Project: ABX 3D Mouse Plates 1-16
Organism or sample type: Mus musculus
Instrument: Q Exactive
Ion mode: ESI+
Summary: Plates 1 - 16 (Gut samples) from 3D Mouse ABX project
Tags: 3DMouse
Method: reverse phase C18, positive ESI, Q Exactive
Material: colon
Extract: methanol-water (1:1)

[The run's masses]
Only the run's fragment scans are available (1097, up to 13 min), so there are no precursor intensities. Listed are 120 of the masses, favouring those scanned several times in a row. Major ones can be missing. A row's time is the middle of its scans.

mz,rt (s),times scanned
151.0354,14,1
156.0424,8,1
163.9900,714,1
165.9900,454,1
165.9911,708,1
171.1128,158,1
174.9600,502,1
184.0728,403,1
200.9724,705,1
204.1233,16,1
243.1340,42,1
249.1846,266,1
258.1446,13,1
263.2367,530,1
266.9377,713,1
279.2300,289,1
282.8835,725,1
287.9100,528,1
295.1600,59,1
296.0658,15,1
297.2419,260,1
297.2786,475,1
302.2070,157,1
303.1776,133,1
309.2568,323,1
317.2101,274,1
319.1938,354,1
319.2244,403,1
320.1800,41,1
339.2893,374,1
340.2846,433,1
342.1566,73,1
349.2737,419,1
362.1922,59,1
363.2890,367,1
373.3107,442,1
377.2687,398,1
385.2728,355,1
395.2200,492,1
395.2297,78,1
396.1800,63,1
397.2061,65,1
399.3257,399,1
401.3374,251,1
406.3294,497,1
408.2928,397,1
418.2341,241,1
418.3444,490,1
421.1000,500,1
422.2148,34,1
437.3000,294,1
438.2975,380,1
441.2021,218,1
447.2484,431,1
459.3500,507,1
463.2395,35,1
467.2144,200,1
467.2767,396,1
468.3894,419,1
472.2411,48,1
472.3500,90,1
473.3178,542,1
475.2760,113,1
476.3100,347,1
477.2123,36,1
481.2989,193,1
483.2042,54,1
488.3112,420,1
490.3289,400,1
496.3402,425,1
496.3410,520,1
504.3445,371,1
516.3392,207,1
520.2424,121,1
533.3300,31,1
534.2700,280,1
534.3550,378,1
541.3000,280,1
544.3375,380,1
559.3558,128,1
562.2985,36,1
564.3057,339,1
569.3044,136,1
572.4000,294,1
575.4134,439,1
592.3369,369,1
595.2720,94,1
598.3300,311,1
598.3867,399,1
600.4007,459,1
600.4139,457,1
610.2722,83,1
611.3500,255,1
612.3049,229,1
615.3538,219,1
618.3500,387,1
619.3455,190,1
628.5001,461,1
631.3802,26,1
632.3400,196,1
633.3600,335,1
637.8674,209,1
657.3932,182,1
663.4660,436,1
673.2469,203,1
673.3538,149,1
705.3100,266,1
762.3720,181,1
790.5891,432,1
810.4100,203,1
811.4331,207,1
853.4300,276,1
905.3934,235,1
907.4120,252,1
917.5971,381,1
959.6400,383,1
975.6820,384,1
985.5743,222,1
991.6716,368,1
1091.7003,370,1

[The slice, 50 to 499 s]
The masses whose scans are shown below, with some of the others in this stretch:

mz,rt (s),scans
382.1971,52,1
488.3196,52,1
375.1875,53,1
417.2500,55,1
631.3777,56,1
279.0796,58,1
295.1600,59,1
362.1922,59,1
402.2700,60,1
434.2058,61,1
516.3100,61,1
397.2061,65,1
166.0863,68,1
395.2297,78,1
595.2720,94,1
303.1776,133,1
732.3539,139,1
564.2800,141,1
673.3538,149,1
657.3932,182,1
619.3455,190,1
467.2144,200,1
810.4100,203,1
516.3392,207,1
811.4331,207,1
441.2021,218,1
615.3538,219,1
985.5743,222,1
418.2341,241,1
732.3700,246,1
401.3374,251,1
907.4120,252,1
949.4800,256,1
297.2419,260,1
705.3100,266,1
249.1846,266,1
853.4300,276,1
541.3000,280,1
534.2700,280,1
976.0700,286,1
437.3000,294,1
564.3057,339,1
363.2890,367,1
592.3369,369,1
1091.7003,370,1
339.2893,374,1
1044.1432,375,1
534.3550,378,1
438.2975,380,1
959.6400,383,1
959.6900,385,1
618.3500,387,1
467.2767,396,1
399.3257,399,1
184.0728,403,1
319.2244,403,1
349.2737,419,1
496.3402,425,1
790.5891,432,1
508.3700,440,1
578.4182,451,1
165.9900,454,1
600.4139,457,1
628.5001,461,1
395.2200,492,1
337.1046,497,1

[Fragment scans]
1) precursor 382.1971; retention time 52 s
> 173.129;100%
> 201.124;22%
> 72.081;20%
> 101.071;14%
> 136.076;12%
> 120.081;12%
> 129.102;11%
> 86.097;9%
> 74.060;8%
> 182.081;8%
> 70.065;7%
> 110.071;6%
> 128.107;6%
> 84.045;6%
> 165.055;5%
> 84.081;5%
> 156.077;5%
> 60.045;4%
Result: [M+H]+ of C18H27N3O6; a weak lead is Thr-Val-Tyr, CC(C)C(NC(=O)C(N)C(C)O)C(=O)NC(Cc1ccc(O)cc1)C(=O)O or something close to it. (p = 0.52).
Structure candidates for C18H27N3O6 [M+H]+, most likely first: Thr-Val-Tyr, CC(C)C(NC(=O)C(N)C(C)O)C(=O)NC(Cc1ccc(O)cc1)C(=O)O 0.20; Val-Thr-Tyr, CC(C)C(N)C(=O)NC(C(=O)NC(Cc1ccc(O)cc1)C(=O)O)C(C)O 0.05; Ser-Ile-Tyr, CCC(C)C(NC(=O)C(N)CO)C(=O)NC(Cc1ccc(O)cc1)C(=O)O 0.05; other 0.70
Assigned peaks: 201.124: C9H17N2O3+; 182.081: C9H12NO3+; 173.129: C8H17N2O2+; 165.055: C9H9O3+; 156.077: C6H10N3O2+; 136.076: C8H10NO+; 129.102: C6H13N2O+; 128.107: C7H14NO+; 120.081: C8H10N+; 110.071: C5H8N3+; 101.071: C4H9N2O+; 86.097: C5H12N+; 84.081: C5H10N+; 84.045: C4H6NO+; 74.060: C3H8NO+; 72.081: C4H10N+; 70.065: C4H8N+; 60.045: C2H6NO+

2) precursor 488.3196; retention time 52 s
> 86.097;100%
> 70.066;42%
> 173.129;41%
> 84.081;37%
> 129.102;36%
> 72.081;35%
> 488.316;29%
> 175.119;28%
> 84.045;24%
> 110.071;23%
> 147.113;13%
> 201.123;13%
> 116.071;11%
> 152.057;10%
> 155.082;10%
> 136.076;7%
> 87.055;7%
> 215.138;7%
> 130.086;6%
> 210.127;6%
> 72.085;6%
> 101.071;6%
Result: Fragments with one fitting formula: 173.129 C8H17N2O2+, 147.113 C6H15N2O2+, 136.076 C8H10NO+, 130.086 C6H12NO2+, 129.102 C6H13N2O+, 116.071 C5H10NO2+, 110.071 C5H8N3+, 101.071 C4H9N2O+, 87.055 C3H7N2O+, 86.097 C5H12N+, 84.081 C5H10N+, 84.045 C4H6NO+, 72.081 C4H10N+, 70.066 C4H8N+. Often a marker: 110.071 (histidine immonium), 86.097 (leucine or isoleucine immonium), 84.081 (lysine or pipecolate immonium); isomers are possible.

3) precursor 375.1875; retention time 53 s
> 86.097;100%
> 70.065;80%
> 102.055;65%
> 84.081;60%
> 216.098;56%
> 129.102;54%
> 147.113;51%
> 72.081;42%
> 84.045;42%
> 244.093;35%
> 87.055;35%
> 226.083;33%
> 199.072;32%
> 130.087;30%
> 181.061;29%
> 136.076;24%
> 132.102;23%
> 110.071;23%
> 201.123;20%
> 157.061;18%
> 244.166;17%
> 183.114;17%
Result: [M+H]+ of C15H26N4O7; a weak lead is Asn-Glu-Ile, CCC(C)C(NC(=O)C(CCC(=O)O)NC(=O)C(N)CC(N)=O)C(=O)O or something close to it. (p = 0.52).
Structure candidates for C15H26N4O7 [M+H]+, most likely first: Asn-Glu-Ile, CCC(C)C(NC(=O)C(CCC(=O)O)NC(=O)C(N)CC(N)=O)C(=O)O 0.34; Asn-Glu-Leu, CC(C)CC(NC(=O)C(CCC(=O)O)NC(=O)C(N)CC(N)=O)C(=O)O 0.03; other 0.63
Assigned peaks: 244.166: C11H22N3O3+; 244.093: C9H14N3O5+; 226.083: C9H12N3O4+; 216.098: C8H14N3O4+; 201.123: C9H17N2O3+; 199.072: C8H11N2O4+; 183.114: C9H15N2O2+; 181.061: C8H9N2O3+; 157.061: C6H9N2O3+; 147.113: C6H15N2O2+; 136.076: C8H10NO+; 132.102: C6H14NO2+; 130.087: C6H12NO2+; 129.102: C6H13N2O+; 110.071: C5H8N3+; 102.055: C4H8NO2+; 87.055: C3H7N2O+; 86.097: C5H12N+; 84.081: C5H10N+; 84.045: C4H6NO+; 72.081: C4H10N+; 70.065: C4H8N+

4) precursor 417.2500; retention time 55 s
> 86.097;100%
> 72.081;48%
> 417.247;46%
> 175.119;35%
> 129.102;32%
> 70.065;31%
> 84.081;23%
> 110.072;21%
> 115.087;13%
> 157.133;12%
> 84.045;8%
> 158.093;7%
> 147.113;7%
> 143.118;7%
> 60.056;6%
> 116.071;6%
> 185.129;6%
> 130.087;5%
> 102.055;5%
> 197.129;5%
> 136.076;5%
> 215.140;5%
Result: Tentative formulas, best first: C22H33N4O4+ 0.15. Fragments with one fitting formula: 158.093 C6H12N3O2+, 157.133 C8H17N2O+, 147.113 C6H15N2O2+, 143.118 C7H15N2O+, 136.076 C8H10NO+, 130.087 C6H12NO2+, 116.071 C5H10NO2+, 115.087 C5H11N2O+, 110.072 C5H8N3+, 102.055 C4H8NO2+, 86.097 C5H12N+, 84.081 C5H10N+, 84.045 C4H6NO+, 72.081 C4H10N+, 70.065 C4H8N+. Often a marker: 110.072 (histidine immonium), 86.097 (leucine or isoleucine immonium), 84.081 (lysine or pipecolate immonium); isomers are possible.

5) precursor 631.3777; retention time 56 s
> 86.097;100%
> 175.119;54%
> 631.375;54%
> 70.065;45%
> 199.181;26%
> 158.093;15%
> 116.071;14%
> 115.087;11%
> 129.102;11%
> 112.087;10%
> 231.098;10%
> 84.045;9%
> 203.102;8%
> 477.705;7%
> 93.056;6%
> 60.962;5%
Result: C27H51N8O9+; most likely C27H50N8O9 as [M+H]+. No structure assigned. (p = 0.85). Likely class: Polypeptides.
Assigned peaks: 631.375: C27H51N8O9+ (precursor); 231.098: C9H15N2O5+; 203.102: C8H15N2O4+; 199.181: C11H23N2O+; 175.119: C6H15N4O2+; 158.093: C6H12N3O2+; 129.102: C6H13N2O+; 116.071: C5H10NO2+; 115.087: C5H11N2O+; 112.087: C5H10N3+; 86.097: C5H12N+; 84.045: C4H6NO+; 70.065: C4H8N+

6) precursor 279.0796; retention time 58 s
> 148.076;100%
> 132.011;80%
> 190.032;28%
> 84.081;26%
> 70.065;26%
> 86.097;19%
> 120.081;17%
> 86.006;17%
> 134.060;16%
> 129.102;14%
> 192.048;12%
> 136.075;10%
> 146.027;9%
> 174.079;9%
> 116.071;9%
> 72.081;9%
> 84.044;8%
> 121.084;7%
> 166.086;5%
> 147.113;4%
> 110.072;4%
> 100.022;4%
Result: Tentatively O=C(O)C1CSC(Cc2c[nH]c3ccc(O)cc23)N1 (C13H14N2O3S, [M+H]+). (p = 0.68).
Structure candidates for C13H14N2O3S [M+H]+, most likely first: O=C(O)C1CSC(Cc2c[nH]c3ccc(O)cc23)N1 0.68; other 0.32
Assigned peaks: 192.048: C10H10NOS+ (C3H5NO2 lost); 190.032: C10H8NOS+ (C3H7NO2 lost); 166.086: C9H12NO2+; 148.076: C9H10NO+; 146.027: C5H8NO2S+; 136.075: C8H10NO+; 134.060: C8H8NO+; 132.011: C4H6NO2S+; 120.081: C8H10N+; 116.071: C5H10NO2+; 86.006: C3H4NS+; 84.081: C5H10N+; 84.044: C4H6NO+; 72.081: C4H10N+; 70.065: C4H8N+

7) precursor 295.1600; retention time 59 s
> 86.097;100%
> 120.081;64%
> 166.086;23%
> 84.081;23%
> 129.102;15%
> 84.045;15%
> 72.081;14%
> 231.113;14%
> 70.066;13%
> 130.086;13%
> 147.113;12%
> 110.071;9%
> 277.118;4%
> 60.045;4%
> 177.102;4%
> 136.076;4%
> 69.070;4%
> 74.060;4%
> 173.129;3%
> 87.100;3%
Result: Fragments with one fitting formula: 147.113 C6H15N2O2+, 130.086 C6H12NO2+, 129.102 C6H13N2O+, 120.081 C8H10N+, 110.071 C5H8N3+, 86.097 C5H12N+, 84.081 C5H10N+, 84.045 C4H6NO+, 72.081 C4H10N+, 70.066 C4H8N+. Often a marker: 120.081 (phenylalanine immonium), 86.097 (leucine or isoleucine immonium), 84.081 (lysine or pipecolate immonium); isomers are possible.

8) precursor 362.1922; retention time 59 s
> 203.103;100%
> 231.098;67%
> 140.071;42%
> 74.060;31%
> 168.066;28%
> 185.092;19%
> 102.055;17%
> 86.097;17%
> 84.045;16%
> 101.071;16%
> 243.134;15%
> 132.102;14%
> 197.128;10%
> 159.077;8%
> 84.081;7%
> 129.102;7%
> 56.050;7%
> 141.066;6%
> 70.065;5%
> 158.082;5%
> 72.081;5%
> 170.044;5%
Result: C15H28N3O7+; most likely C15H27N3O7 as [M+H]+. No structure assigned. (p = 0.99). Likely class: Polypeptides.
Structure candidates for C15H27N3O7 [M+H]+, most likely first: Thr-Glu-Leu, CC(C)CC(NC(=O)C(CCC(=O)O)NC(=O)C(N)C(C)O)C(=O)O 0.25; Thr-Glu-Ile, CCC(C)C(NC(=O)C(CCC(=O)O)NC(=O)C(N)C(C)O)C(=O)O 0.09; other 0.66
Assigned peaks: 243.134: C11H19N2O4+; 231.098: C9H15N2O5+; 203.103: C8H15N2O4+; 197.128: C10H17N2O2+; 185.092: C8H13N2O3+; 170.044: C7H8NO4+; 168.066: C8H10NO3+; 159.077: C6H11N2O3+; 158.082: C7H12NO3+; 141.066: C6H9N2O2+; 140.071: C7H10NO2+; 132.102: C6H14NO2+; 129.102: C6H13N2O+; 102.055: C4H8NO2+; 101.071: C4H9N2O+; 86.097: C5H12N+; 84.081: C5H10N+; 84.045: C4H6NO+; 74.060: C3H8NO+; 72.081: C4H10N+; 70.065: C4H8N+; 56.050: C3H6N+

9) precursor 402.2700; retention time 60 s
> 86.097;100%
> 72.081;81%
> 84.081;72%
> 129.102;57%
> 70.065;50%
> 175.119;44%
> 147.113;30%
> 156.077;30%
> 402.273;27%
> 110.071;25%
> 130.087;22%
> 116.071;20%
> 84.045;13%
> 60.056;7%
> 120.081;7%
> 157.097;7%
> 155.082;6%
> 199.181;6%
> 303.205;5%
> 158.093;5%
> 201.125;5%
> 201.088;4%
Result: Ion formula probably C18H36N5O5+. (p = 0.70).
Assigned peaks: 402.273: C18H36N5O5+ (precursor); 201.088: C8H13N2O4+; 199.181: C11H23N2O+; 175.119: C6H15N4O2+; 158.093: C6H12N3O2+; 157.097: C7H13N2O2+; 156.077: C6H10N3O2+; 155.082: C7H11N2O2+; 147.113: C6H15N2O2+; 130.087: C6H12NO2+; 129.102: C6H13N2O+; 120.081: C8H10N+; 116.071: C5H10NO2+; 110.071: C5H8N3+; 86.097: C5H12N+; 84.081: C5H10N+; 84.045: C4H6NO+; 72.081: C4H10N+; 70.065: C4H8N+

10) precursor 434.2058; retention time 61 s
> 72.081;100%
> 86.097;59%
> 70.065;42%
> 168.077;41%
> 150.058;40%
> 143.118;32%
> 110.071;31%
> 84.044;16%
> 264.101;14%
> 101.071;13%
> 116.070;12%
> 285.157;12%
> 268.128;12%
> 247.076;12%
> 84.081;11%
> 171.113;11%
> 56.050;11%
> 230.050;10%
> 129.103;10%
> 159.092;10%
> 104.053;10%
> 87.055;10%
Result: C17H32N5O6S+; most likely C17H31N5O6S as [M+H]+. No structure assigned. This scan alone may not settle the call. (p = 0.81).
Structure candidates for C17H31N5O6S [M+H]+, most likely first: CSCCC(NC(=O)C(CC(N)=O)NC(=O)CNC(=O)C(N)CC(C)C)C(=O)O (in silico) 0.07; CCC(C)C(N)C(=O)NCC(=O)NC(CC(N)=O)C(=O)NC(CCSC)C(=O)O (in silico) 0.03; other 0.90
Assigned peaks: 285.157: C12H21N4O4+; 268.128: C12H18N3O4+; 264.101: C9H18N3O4S+; 247.076: C9H15N2O4S+; 230.050: C10H8N5S+; 171.113: C8H15N2O2+; 168.077: C7H10N3O2+; 159.092: C10H11N2+; 150.058: C5H12NO2S+; 143.118: C7H15N2O+; 129.103: C6H13N2O+; 116.070: C5H10NO2+; 110.071: C5H8N3+; 104.053: C4H10NS+; 101.071: C4H9N2O+; 87.055: C3H7N2O+; 86.097: C5H12N+; 84.081: C5H10N+; 84.044: C4H6NO+; 72.081: C4H10N+; 70.065: C4H8N+; 56.050: C3H6N+

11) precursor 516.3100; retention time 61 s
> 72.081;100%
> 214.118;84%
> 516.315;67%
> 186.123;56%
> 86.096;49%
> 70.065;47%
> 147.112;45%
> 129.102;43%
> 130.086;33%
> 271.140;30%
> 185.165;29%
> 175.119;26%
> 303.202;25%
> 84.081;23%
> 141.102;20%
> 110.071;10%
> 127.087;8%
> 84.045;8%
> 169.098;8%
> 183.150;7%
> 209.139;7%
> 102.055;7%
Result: Tentative formulas, best first: C25H46N3O6S+ 0.08. Fragments with one fitting formula: 147.112 C6H15N2O2+, 141.102 C7H13N2O+, 130.086 C6H12NO2+, 127.087 C6H11N2O+, 110.071 C5H8N3+, 102.055 C4H8NO2+, 86.096 C5H12N+, 84.081 C5H10N+, 84.045 C4H6NO+, 72.081 C4H10N+, 70.065 C4H8N+. Often a marker: 86.096 (leucine or isoleucine immonium), 84.081 (lysine or pipecolate immonium), 70.065 (proline immonium); isomers are possible.

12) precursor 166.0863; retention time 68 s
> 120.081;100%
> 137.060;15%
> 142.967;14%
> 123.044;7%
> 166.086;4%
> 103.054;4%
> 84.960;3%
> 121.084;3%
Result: Tentatively Phenylalanine, NC(Cc1ccccc1)C(=O)O (C9H11NO2, [M+H]+). (p = 0.54). Likely class: Carboxylic acids and derivatives.
Structure candidates for C9H11NO2 [M+H]+, most likely first: Phenylalanine, NC(Cc1ccccc1)C(=O)O 0.54; other 0.46
Assigned peaks: 166.086: C9H12NO2+ (precursor); 137.060: C8H9O2+ (CH3N lost); 123.044: C7H7O2+ (C2H5N lost); 120.081: C8H10N+ (CH2O2 lost)

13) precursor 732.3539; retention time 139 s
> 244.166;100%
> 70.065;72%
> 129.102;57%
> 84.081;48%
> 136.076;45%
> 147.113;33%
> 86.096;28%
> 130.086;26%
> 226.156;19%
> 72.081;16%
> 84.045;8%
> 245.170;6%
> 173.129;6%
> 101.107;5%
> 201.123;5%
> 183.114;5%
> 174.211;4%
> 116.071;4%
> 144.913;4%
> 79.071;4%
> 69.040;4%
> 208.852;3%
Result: Fragments with one fitting formula: 173.129 C8H17N2O2+, 147.113 C6H15N2O2+, 136.076 C8H10NO+, 130.086 C6H12NO2+, 129.102 C6H13N2O+, 86.096 C5H12N+, 84.081 C5H10N+, 84.045 C4H6NO+, 72.081 C4H10N+, 70.065 C4H8N+. Often a marker: 136.076 (tyrosine immonium), 86.096 (leucine or isoleucine immonium), 84.081 (lysine or pipecolate immonium); isomers are possible.

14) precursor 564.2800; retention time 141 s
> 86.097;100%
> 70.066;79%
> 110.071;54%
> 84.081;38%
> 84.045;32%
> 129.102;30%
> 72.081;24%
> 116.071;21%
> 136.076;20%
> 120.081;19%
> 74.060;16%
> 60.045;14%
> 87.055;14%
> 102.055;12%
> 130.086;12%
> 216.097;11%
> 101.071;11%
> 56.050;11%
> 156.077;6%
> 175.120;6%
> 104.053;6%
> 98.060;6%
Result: Fragments with one fitting formula: 156.077 C6H10N3O2+, 136.076 C8H10NO+, 130.086 C6H12NO2+, 129.102 C6H13N2O+, 120.081 C8H10N+, 116.071 C5H10NO2+, 110.071 C5H8N3+, 102.055 C4H8NO2+, 101.071 C4H9N2O+, 98.060 C5H8NO+, 87.055 C3H7N2O+, 86.097 C5H12N+, 84.081 C5H10N+, 84.045 C4H6NO+, 74.060 C3H8NO+, 72.081 C4H10N+, 70.066 C4H8N+, 60.045 C2H6NO+, 56.050 C3H6N+. Often a marker: 136.076 (tyrosine immonium), 120.081 (phenylalanine immonium), 110.071 (histidine immonium); isomers are possible.

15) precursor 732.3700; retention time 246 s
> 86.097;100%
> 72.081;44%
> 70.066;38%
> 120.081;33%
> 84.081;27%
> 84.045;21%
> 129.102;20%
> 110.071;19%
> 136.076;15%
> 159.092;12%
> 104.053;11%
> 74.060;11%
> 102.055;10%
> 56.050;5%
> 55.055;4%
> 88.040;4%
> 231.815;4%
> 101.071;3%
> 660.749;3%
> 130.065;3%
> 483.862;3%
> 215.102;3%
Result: Ion formula probably C38H50N7O8+. Another ion of the same compound would help confirm this. (p = 0.51).
Assigned peaks: 159.092: C10H11N2+; 136.076: C8H10NO+; 129.102: C6H13N2O+; 120.081: C8H10N+; 110.071: C5H8N3+; 102.055: C4H8NO2+; 86.097: C5H12N+; 84.081: C5H10N+; 84.045: C4H6NO+; 74.060: C3H8NO+; 72.081: C4H10N+; 70.066: C4H8N+; 56.050: C3H6N+; 55.055: C4H7+

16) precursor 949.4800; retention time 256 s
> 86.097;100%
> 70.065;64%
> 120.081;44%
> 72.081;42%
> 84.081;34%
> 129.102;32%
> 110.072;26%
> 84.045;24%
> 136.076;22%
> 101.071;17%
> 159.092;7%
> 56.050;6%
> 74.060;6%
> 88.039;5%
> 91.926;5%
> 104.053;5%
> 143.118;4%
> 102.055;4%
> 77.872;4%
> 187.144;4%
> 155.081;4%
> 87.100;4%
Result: Fragments with one fitting formula: 159.092 C10H11N2+, 136.076 C8H10NO+, 129.102 C6H13N2O+, 120.081 C8H10N+, 110.072 C5H8N3+, 101.071 C4H9N2O+, 88.039 C3H6NO2+, 86.097 C5H12N+, 84.081 C5H10N+, 84.045 C4H6NO+, 74.060 C3H8NO+, 72.081 C4H10N+, 70.065 C4H8N+, 56.050 C3H6N+. Often a marker: 136.076 (tyrosine immonium), 120.081 (phenylalanine immonium), 110.072 (histidine immonium); isomers are possible.

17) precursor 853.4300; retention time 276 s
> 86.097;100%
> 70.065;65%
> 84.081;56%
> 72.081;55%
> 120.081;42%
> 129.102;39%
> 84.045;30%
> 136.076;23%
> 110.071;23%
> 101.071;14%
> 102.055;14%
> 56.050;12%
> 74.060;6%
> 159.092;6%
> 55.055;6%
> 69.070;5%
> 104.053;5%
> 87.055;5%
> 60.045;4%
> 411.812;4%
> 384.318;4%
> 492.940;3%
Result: Fragments with one fitting formula: 159.092 C10H11N2+, 136.076 C8H10NO+, 129.102 C6H13N2O+, 120.081 C8H10N+, 110.071 C5H8N3+, 102.055 C4H8NO2+, 101.071 C4H9N2O+, 86.097 C5H12N+, 84.081 C5H10N+, 84.045 C4H6NO+, 74.060 C3H8NO+, 72.081 C4H10N+, 70.065 C4H8N+, 69.070 C5H9+, 56.050 C3H6N+, 55.055 C4H7+. Often a marker: 136.076 (tyrosine immonium), 120.081 (phenylalanine immonium), 110.071 (histidine immonium); isomers are possible.

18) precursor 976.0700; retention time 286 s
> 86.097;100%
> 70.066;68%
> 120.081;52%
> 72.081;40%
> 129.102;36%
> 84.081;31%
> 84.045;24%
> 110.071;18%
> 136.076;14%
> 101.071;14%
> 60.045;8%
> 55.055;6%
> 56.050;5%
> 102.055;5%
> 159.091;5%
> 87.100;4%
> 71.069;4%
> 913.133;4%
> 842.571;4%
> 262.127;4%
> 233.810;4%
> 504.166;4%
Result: Fragments with one fitting formula: 136.076 C8H10NO+, 129.102 C6H13N2O+, 120.081 C8H10N+, 110.071 C5H8N3+, 102.055 C4H8NO2+, 101.071 C4H9N2O+, 86.097 C5H12N+, 84.081 C5H10N+, 84.045 C4H6NO+, 72.081 C4H10N+, 70.066 C4H8N+, 60.045 C2H6NO+, 56.050 C3H6N+, 55.055 C4H7+. Often a marker: 120.081 (phenylalanine immonium), 110.071 (histidine immonium), 86.097 (leucine or isoleucine immonium); isomers are possible.

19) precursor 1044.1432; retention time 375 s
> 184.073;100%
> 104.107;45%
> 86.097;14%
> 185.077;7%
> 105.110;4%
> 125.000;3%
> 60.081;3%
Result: Fragments with one fitting formula: 104.107 C5H14NO+, 86.097 C5H12N+. Often a marker: 104.107 (choline); isomers are possible.

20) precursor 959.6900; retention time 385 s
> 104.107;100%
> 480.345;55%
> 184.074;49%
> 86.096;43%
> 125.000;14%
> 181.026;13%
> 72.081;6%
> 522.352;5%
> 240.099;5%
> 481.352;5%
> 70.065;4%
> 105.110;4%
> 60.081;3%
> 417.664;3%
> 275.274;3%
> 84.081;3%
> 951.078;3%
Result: Fragments with one fitting formula: 104.107 C5H14NO+, 86.096 C5H12N+, 72.081 C4H10N+. Often a marker: 104.107 (choline); isomers are possible.

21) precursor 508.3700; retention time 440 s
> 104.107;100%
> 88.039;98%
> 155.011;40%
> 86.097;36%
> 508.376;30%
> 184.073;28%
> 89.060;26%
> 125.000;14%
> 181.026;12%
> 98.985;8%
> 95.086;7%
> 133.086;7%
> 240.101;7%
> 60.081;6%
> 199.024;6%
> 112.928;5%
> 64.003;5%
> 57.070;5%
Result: Fragments with one fitting formula: 133.086 C6H13O3+, 104.107 C5H14NO+, 95.086 C7H11+, 89.060 C4H9O2+, 88.039 C3H6NO2+, 86.097 C5H12N+, 60.081 C3H10N+. Often a marker: 104.107 (choline), 89.060 (polyethylene glycol unit); isomers are possible.

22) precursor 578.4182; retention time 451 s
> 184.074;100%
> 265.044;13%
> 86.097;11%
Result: Likely the lipid PC O-22:1 (C30H60NO7P, [M+H]+). (p = 0.84).
Assigned peaks: 184.074: C5H15NO4P+; 86.097: C5H12N+

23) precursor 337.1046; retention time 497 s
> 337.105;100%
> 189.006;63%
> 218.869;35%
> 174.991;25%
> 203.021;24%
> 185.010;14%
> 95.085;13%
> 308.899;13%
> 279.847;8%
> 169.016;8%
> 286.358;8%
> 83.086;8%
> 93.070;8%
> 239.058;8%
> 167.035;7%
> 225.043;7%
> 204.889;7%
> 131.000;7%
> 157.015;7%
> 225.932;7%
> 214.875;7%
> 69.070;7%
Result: Ion formula probably C18H18NaO5+. This scan alone may not settle the call. Some main peaks are unassigned, so the spectrum may be mixed.

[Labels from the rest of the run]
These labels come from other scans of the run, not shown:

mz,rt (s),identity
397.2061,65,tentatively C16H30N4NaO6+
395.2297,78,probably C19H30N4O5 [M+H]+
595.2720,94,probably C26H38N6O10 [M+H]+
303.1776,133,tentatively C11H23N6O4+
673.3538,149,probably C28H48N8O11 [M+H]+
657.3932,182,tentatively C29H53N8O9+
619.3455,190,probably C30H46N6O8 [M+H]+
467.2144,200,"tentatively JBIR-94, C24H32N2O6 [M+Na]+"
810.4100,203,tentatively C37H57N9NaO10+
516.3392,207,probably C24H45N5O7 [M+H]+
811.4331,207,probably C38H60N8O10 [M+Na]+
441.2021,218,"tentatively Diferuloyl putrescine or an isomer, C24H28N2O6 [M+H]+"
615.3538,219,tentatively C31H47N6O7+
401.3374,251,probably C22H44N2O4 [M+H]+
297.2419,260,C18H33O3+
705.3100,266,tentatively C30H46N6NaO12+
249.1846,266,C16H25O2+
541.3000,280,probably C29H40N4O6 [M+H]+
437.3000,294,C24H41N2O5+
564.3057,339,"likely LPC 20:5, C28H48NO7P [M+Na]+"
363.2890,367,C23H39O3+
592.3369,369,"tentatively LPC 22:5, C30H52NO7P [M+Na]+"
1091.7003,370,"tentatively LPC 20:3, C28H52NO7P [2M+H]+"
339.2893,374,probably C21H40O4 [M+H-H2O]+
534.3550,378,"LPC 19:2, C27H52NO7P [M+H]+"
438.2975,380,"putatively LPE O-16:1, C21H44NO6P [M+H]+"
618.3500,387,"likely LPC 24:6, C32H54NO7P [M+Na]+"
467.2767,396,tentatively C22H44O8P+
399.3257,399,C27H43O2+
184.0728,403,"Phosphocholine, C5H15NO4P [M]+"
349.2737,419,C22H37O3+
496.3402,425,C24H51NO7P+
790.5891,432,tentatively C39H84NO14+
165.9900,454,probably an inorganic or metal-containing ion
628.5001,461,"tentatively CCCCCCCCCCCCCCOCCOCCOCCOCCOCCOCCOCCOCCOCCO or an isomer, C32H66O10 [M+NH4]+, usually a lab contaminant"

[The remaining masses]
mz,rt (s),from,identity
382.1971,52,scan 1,"tentatively Thr-Val-Tyr or an isomer, C18H27N3O6 [M+H]+"
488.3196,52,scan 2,unassigned
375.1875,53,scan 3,"tentatively Asn-Glu-Ile or an isomer, C15H26N4O7 [M+H]+"
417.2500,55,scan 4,unassigned
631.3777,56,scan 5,probably C27H50N8O9 [M+H]+
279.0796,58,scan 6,"tentatively O=C(O)C1CSC(Cc2c[nH]c3ccc(O)cc23)N1, C13H14N2O3S [M+H]+"
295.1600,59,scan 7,unassigned
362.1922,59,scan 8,probably C15H27N3O7 [M+H]+
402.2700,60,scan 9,tentatively C18H36N5O5+
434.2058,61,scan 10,probably C17H31N5O6S [M+H]+
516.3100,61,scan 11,unassigned
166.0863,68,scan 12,"tentatively Phenylalanine, C9H11NO2 [M+H]+"
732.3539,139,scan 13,unassigned
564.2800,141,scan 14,unassigned
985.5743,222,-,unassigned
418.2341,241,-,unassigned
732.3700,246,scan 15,tentatively C38H50N7O8+
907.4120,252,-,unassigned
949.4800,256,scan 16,unassigned
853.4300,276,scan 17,unassigned
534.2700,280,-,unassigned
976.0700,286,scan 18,unassigned
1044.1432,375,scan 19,unassigned
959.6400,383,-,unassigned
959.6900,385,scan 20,unassigned
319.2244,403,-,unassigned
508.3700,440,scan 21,unassigned
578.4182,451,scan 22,"likely PC O-22:1, C30H60NO7P [M+H]+"
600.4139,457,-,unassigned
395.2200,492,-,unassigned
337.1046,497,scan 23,tentatively C18H18NaO5+ (the spectrum may be mixed)